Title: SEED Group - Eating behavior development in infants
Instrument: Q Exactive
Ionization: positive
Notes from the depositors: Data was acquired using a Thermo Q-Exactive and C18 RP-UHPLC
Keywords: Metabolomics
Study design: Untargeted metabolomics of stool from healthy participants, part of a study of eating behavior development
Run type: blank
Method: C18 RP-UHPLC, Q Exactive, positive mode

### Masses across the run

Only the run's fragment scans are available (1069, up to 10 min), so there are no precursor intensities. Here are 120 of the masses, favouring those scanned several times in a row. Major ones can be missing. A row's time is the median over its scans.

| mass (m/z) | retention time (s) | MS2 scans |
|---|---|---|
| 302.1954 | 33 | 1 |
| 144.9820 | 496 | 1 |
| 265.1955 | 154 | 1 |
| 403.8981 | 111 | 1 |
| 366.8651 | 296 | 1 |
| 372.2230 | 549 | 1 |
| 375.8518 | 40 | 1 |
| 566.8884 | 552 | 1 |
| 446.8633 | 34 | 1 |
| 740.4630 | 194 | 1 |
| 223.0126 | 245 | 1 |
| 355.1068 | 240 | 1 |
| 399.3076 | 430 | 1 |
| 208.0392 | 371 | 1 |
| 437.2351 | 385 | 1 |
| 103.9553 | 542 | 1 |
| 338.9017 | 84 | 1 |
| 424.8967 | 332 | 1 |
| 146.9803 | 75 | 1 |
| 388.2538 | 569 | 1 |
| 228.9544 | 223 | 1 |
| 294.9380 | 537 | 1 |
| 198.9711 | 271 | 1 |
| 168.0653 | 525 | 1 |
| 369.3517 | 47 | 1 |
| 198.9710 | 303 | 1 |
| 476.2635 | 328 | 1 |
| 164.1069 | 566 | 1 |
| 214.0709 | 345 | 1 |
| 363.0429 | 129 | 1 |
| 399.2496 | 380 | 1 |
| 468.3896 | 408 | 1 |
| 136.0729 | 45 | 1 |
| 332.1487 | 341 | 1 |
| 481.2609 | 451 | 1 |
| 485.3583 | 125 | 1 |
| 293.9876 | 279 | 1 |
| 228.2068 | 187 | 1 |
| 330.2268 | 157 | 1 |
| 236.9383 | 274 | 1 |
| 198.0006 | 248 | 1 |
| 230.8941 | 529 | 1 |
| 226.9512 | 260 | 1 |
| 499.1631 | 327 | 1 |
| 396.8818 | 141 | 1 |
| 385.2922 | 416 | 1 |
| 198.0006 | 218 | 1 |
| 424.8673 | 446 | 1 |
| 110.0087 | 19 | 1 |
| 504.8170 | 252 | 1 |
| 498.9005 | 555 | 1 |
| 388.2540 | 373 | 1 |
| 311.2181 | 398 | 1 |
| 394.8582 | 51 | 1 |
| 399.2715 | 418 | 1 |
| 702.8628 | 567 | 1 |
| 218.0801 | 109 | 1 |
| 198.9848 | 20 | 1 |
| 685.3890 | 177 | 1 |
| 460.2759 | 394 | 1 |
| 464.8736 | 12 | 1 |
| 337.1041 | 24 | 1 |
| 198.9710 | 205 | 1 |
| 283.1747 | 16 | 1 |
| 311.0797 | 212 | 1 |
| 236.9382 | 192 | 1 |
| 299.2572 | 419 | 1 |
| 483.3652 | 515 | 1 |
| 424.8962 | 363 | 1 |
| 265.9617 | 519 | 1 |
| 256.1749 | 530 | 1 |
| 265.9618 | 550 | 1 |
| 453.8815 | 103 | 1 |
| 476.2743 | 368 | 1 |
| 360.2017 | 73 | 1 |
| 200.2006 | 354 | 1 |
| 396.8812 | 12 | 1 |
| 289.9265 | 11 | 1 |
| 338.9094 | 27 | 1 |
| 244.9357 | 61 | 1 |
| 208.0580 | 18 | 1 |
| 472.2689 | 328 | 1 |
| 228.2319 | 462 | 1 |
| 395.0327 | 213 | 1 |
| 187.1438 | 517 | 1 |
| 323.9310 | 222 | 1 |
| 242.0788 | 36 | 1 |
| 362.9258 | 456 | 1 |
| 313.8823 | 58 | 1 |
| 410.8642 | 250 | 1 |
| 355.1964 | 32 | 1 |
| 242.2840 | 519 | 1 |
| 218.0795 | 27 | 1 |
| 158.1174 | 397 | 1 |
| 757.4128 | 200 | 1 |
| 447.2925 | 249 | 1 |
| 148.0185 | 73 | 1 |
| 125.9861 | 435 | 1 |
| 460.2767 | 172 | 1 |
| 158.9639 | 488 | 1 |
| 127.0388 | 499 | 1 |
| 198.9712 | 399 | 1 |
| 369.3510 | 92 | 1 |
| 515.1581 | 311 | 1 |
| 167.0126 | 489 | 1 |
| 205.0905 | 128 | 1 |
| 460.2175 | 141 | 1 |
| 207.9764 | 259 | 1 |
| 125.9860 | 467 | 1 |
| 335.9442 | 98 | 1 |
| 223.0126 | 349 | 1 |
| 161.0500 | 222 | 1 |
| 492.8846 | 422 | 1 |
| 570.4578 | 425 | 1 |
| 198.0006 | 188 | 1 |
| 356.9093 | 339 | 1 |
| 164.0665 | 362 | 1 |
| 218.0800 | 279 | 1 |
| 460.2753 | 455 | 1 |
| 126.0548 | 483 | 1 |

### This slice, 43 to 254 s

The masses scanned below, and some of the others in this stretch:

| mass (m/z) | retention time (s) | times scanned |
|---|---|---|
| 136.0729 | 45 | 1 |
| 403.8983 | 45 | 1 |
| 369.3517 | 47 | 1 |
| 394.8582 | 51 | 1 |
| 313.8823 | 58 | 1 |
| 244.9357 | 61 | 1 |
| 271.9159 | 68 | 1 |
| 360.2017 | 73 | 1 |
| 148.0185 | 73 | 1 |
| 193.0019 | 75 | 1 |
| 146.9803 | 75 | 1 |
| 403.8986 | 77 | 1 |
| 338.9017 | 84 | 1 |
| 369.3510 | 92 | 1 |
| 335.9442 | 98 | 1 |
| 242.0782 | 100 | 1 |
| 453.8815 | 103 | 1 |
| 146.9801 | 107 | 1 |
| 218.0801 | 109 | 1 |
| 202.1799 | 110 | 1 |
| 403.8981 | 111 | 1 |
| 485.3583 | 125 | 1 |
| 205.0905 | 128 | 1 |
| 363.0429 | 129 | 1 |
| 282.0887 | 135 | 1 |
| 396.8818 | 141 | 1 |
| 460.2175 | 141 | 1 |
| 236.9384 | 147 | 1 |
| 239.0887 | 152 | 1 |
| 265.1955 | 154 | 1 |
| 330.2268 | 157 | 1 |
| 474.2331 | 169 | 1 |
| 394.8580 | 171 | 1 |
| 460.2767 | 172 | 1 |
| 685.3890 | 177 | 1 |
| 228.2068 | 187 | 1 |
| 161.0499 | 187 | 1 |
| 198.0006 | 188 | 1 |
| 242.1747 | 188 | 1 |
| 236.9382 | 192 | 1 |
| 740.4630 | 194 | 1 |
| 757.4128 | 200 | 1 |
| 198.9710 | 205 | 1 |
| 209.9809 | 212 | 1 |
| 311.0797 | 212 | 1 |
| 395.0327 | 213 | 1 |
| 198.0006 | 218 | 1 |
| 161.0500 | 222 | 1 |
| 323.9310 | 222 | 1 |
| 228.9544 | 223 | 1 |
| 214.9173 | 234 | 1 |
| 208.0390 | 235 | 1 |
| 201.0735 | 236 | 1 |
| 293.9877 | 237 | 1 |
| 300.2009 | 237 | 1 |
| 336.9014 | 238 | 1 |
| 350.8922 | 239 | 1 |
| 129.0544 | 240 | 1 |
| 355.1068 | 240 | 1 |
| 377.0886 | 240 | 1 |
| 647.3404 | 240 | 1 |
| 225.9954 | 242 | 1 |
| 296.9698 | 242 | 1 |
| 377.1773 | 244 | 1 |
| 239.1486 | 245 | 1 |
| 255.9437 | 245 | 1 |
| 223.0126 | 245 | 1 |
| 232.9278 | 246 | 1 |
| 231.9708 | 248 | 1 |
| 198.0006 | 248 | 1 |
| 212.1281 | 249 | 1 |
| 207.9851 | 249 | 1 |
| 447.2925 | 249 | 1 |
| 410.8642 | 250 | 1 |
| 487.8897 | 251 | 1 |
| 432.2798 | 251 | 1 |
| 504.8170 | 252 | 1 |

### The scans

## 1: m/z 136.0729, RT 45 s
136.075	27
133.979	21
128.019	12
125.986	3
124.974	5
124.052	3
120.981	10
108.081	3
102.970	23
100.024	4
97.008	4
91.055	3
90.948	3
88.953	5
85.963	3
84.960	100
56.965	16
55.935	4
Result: Ion formula C6H11NNaO+; adduct and structure open. This ion alone may not settle the call. Some main peaks are unassigned, so the spectrum may be mixed.

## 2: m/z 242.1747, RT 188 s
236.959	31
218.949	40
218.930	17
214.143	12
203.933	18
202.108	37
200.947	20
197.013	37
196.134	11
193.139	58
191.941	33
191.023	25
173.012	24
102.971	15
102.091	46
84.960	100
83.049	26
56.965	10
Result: Best ion formula, uncertain: C13H24NO3+. Some main peaks are unassigned, so the spectrum may be mixed.

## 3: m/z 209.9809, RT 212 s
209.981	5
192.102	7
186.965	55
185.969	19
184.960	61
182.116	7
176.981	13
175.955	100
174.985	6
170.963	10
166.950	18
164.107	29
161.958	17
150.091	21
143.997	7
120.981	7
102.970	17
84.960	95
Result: Reads as inorganic or metal-containing ion. (p = 0.65)

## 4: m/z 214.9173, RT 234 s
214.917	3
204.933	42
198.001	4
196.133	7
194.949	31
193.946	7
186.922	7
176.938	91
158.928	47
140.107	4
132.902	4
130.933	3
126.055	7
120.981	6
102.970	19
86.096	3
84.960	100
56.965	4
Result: Reads as inorganic or metal-containing ion. (p = 0.80)

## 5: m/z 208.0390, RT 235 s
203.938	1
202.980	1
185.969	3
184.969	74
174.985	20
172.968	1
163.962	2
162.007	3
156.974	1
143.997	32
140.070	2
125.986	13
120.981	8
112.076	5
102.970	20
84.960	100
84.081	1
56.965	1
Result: Reads as inorganic or metal-containing ion. (p = 0.80)

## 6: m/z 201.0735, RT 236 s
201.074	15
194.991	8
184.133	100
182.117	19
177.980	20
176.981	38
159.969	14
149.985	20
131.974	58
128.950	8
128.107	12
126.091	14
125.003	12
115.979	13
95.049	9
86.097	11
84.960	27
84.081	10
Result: No confident formula. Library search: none.

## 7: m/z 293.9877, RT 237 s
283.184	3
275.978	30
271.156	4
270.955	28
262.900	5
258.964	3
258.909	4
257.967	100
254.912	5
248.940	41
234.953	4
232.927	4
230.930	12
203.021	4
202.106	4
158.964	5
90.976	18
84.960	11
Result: Reads as inorganic or metal-containing ion. (p = 0.80)

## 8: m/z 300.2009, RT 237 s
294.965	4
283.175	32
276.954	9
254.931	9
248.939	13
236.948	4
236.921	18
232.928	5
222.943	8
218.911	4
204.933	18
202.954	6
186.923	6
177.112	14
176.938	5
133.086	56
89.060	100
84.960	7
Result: Likely Hexaethylene glycol, OCCOCCOCCOCCOCCOCCO (C12H26O7, [M+NH4]+). (p = 0.81).
Peak formulas, by exact mass: 89.060: C4H9O2+ (piece *CCOCCO); 133.086: C6H13O3+ (piece *CCOCCOCCO); 283.175: C12H27O7+
Ranked candidates for C12H26O7 [M+NH4]+: 81% Hexaethylene glycol, OCCOCCOCCOCCOCCOCCO; 19% other

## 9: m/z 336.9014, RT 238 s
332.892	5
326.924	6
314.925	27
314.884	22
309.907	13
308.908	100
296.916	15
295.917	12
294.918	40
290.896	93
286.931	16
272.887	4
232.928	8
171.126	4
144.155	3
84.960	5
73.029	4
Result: Reads as inorganic or metal-containing ion. (p = 0.80)

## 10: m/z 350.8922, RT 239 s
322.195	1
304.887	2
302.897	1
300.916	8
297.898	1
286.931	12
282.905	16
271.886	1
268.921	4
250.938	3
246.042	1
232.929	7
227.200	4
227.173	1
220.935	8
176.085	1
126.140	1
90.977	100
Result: Reads as inorganic or metal-containing ion. (p = 0.80)

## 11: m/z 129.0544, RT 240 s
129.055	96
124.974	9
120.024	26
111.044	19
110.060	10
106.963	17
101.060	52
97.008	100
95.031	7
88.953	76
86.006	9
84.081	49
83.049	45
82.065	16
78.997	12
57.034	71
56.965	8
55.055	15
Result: Neutral losses: H2O to 111.044, CO to 101.060, CH2O2 to 83.049, C2H2O3 to 55.055. Fragments with one fitting formula: 111.044 C6H7O2+, 101.060 C5H9O2+, 83.049 C5H7O+, 57.034 C3H5O+, 55.055 C4H7+. No confident formula. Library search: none.

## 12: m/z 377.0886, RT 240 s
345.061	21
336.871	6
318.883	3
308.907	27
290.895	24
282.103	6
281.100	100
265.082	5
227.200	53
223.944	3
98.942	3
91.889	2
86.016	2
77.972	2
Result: Ion C14H18N4NaO5S+, likely [M+Na]+ of C14H18N4O5S; structure open. This ion alone may not settle the call. (p = 0.90).
Peak formulas, by exact mass: 265.082: C12H13N2O5+; 281.100: C13H14N4NaO2+; 345.061: C13H14N4NaO4S+

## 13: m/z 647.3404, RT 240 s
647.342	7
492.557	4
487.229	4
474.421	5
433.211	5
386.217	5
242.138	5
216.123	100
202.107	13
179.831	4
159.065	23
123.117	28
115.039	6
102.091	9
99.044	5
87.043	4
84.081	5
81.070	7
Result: Ion C34H48N4NaO7+, likely [M+Na]+ of C34H48N4O7; structure open. This ion alone may not settle the call. (p = 0.82).
Peak formulas, by exact mass: 81.070: C6H9+; 84.081: C5H10N+; 87.043: C4H7O2+; 99.044: C5H7O2+; 102.091: C5H12NO+; 115.039: C5H7O3+; 123.117: C9H15+; 202.107: C9H16NO4+; 216.123: C10H18NO4+; 242.138: C12H20NO4+; 386.217: C19H32NO7+; 647.342: precursor

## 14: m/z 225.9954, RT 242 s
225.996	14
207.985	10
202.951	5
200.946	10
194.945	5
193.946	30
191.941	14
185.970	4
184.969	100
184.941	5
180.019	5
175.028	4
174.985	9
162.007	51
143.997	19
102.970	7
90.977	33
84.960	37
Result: Reads as inorganic or metal-containing ion. (p = 0.80)

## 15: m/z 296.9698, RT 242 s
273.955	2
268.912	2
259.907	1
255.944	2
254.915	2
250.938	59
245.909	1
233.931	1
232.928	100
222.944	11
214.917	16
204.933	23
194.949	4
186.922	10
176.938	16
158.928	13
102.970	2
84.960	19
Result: Reads as inorganic or metal-containing ion. (p = 0.80)

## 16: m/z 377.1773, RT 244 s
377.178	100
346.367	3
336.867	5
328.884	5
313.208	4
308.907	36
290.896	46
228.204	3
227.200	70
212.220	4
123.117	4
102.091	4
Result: Best ion formula, uncertain: C15H30NaO9+. This ion alone may not settle the call.

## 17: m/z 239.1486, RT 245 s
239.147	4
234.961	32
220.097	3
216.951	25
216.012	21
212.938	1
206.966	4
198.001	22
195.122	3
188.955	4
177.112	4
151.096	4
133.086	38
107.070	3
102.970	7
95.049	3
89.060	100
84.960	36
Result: Likely pentaethylene glycol, OCCOCCOCCOCCOCCO (C10H22O6, [M+H]+). (p = 0.87).
Peak formulas, by exact mass: 89.060: C4H9O2+ (piece *CCOCCO); 133.086: C6H13O3+ (piece *CCOCCOCCO); 239.147: precursor
Ranked candidates for C10H22O6 [M+H]+: 87% pentaethylene glycol, OCCOCCOCCOCCOCCO; 13% other

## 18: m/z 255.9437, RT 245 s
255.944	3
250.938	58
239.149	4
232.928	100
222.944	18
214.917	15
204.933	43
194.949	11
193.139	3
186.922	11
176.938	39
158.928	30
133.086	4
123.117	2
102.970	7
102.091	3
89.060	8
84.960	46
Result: Reads as inorganic or metal-containing ion. (p = 0.80)

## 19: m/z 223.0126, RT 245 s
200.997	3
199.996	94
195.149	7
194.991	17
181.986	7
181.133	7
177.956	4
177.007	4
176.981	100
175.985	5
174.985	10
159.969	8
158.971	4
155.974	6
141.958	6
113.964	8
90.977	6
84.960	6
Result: Reads as inorganic or metal-containing ion. (p = 0.80)

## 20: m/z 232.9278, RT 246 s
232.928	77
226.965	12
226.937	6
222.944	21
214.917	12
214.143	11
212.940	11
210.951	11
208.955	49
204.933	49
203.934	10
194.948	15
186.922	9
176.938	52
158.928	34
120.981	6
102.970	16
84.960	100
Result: Reads as inorganic or metal-containing ion. (p = 0.80)

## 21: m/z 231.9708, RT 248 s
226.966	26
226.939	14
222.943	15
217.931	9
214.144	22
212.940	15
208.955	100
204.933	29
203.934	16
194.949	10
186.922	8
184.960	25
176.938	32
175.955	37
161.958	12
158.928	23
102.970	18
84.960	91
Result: Reads as inorganic or metal-containing ion. (p = 0.80)

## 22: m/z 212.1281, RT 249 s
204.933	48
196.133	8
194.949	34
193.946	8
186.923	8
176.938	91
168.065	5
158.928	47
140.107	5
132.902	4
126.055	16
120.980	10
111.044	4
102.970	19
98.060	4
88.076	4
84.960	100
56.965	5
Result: Best ion formula, uncertain: C11H18NO3+. This scan alone may not settle the call. Some main peaks are unassigned, so the spectrum may be mixed.

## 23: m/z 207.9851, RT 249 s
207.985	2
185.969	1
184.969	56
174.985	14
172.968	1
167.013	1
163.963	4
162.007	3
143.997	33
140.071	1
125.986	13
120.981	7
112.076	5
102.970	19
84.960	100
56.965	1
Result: Reads as inorganic or metal-containing ion. (p = 0.80)

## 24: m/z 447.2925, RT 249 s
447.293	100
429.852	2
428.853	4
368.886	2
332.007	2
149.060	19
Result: Best ion formula, uncertain: C26H40NO5+. What was isolated is the M+1 isotope of that ion. (p = 0.73)

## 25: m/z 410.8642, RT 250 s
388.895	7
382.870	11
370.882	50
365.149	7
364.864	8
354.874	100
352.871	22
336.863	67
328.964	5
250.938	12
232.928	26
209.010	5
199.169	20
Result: Reads as inorganic or metal-containing ion. (p = 0.80)

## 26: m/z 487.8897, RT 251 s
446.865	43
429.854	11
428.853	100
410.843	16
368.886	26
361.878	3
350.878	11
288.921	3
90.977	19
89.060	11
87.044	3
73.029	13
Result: Reads as inorganic or metal-containing ion. (p = 0.80)

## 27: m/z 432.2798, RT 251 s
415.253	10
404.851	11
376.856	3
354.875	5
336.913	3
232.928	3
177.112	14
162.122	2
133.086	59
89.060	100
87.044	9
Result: Likely Nonaethylene glycol, OCCOCCOCCOCCOCCOCCOCCOCCOCCO (C18H38O10, [M+NH4]+). (p = 0.87). Likely class: Organooxygen compounds.
Peak formulas, by exact mass: 87.044: C4H7O2+; 89.060: C4H9O2+ (piece *CCOCCO); 133.086: C6H13O3+ (piece *CCOCCOCCO); 177.112: C8H17O4+ (piece *CCOCCOCCOCCO); 415.253: C18H39O10+
Ranked candidates for C18H38O10 [M+NH4]+: 87% Nonaethylene glycol, OCCOCCOCCOCCOCCOCCOCCOCCOCCO; 13% other

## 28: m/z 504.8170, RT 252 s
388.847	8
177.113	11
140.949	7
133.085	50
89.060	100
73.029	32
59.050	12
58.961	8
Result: Fragments with one fitting formula: 89.060 C4H9O2+, 73.029 C3H5O2+, 59.050 C3H7O+. Commonly read as 89.060 (polyethylene glycol unit), though other structures fit. No confident formula. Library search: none.

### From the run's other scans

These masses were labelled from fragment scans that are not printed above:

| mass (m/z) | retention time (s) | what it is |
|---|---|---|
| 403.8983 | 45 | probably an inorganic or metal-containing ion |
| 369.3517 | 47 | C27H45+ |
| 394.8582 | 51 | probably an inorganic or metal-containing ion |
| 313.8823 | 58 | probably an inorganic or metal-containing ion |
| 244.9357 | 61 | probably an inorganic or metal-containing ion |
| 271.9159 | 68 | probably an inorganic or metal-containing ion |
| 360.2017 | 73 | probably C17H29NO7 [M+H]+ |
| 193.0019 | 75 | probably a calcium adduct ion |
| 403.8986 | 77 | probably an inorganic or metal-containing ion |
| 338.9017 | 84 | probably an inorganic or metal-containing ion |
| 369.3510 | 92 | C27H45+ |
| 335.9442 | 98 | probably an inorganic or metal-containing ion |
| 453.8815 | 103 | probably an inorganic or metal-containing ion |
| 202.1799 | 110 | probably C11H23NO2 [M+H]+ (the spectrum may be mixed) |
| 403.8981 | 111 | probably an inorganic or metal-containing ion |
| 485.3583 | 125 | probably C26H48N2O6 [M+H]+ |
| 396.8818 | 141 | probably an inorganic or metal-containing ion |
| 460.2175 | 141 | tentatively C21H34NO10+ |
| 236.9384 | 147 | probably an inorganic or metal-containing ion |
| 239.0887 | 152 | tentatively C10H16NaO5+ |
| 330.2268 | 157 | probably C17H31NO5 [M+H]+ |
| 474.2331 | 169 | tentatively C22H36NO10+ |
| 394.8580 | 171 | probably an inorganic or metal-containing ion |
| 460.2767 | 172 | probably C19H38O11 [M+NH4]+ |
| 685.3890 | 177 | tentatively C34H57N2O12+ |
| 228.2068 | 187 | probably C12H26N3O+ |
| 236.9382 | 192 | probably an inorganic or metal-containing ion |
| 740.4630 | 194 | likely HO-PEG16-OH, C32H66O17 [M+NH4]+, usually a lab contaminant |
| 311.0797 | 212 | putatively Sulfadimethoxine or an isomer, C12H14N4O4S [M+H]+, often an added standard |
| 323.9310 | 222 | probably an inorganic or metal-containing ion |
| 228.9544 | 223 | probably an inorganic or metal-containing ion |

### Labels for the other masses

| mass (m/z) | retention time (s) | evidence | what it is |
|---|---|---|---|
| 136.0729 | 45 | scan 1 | probably C6H11NNaO+ (the spectrum may be mixed) |
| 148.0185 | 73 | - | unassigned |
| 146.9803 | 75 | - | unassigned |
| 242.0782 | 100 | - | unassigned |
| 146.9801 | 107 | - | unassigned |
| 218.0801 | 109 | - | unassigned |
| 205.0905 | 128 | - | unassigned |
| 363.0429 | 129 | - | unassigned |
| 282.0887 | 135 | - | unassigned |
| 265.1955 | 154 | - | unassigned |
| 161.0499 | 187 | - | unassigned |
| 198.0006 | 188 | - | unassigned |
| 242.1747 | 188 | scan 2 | tentatively C13H24NO3+ (the spectrum may be mixed) |
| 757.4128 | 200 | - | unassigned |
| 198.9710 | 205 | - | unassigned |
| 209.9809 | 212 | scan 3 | probably an inorganic or metal-containing ion |
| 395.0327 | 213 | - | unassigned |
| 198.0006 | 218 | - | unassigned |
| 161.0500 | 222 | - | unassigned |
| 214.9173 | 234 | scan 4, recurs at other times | probably an inorganic or metal-containing ion (perhaps background, or a peak's tail) |
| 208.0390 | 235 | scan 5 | probably an inorganic or metal-containing ion |
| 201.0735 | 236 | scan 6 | unassigned |
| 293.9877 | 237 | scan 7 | probably an inorganic or metal-containing ion |
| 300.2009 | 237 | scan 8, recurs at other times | likely Hexaethylene glycol, C12H26O7 [M+NH4]+, usually a lab contaminant (perhaps background, or a peak's tail) |
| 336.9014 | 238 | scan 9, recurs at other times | probably an inorganic or metal-containing ion (perhaps background, or a peak's tail) |
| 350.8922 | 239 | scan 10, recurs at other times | probably an inorganic or metal-containing ion (perhaps background, or a peak's tail) |
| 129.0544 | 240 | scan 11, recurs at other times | unassigned (perhaps background, or a peak's tail) |
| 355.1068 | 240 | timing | probably [M+H]+ of the molecule that gives 377.0886 (C14H18N4O5S) |
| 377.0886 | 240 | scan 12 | probably C14H18N4O5S [M+Na]+ |
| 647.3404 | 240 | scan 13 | probably C34H48N4O7 [M+Na]+ |
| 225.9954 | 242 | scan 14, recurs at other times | probably an inorganic or metal-containing ion (perhaps background, or a peak's tail) |
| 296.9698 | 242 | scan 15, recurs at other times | probably an inorganic or metal-containing ion (perhaps background, or a peak's tail) |
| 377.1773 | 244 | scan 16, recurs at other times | tentatively C15H30NaO9+ (perhaps background, or a peak's tail) |
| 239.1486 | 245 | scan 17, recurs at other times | likely pentaethylene glycol, C10H22O6 [M+H]+, usually a lab contaminant (perhaps background, or a peak's tail) |
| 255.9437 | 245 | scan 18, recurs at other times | probably an inorganic or metal-containing ion (perhaps background, or a peak's tail) |
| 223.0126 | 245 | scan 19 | probably an inorganic or metal-containing ion |
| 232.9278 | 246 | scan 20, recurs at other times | probably an inorganic or metal-containing ion (perhaps background, or a peak's tail) |
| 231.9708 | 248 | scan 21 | probably an inorganic or metal-containing ion |
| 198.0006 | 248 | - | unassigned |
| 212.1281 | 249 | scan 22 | tentatively C11H18NO3+ (the spectrum may be mixed) |
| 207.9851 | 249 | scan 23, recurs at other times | probably an inorganic or metal-containing ion (perhaps background, or a peak's tail) |
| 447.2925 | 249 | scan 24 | perhaps an isotope peak of C26H40NO5+ |
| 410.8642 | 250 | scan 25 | probably an inorganic or metal-containing ion |
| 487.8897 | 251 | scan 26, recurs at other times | probably an inorganic or metal-containing ion (perhaps background, or a peak's tail) |
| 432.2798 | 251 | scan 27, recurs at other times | likely Nonaethylene glycol, C18H38O10 [M+NH4]+, usually a lab contaminant (perhaps background, or a peak's tail) |
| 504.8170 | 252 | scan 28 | unassigned |

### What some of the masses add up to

- At 240 s, 2 masses probably come from one molecule, C14H18N4O5S: 377.0886 [M+Na]+ and 355.1068 [M+H]+.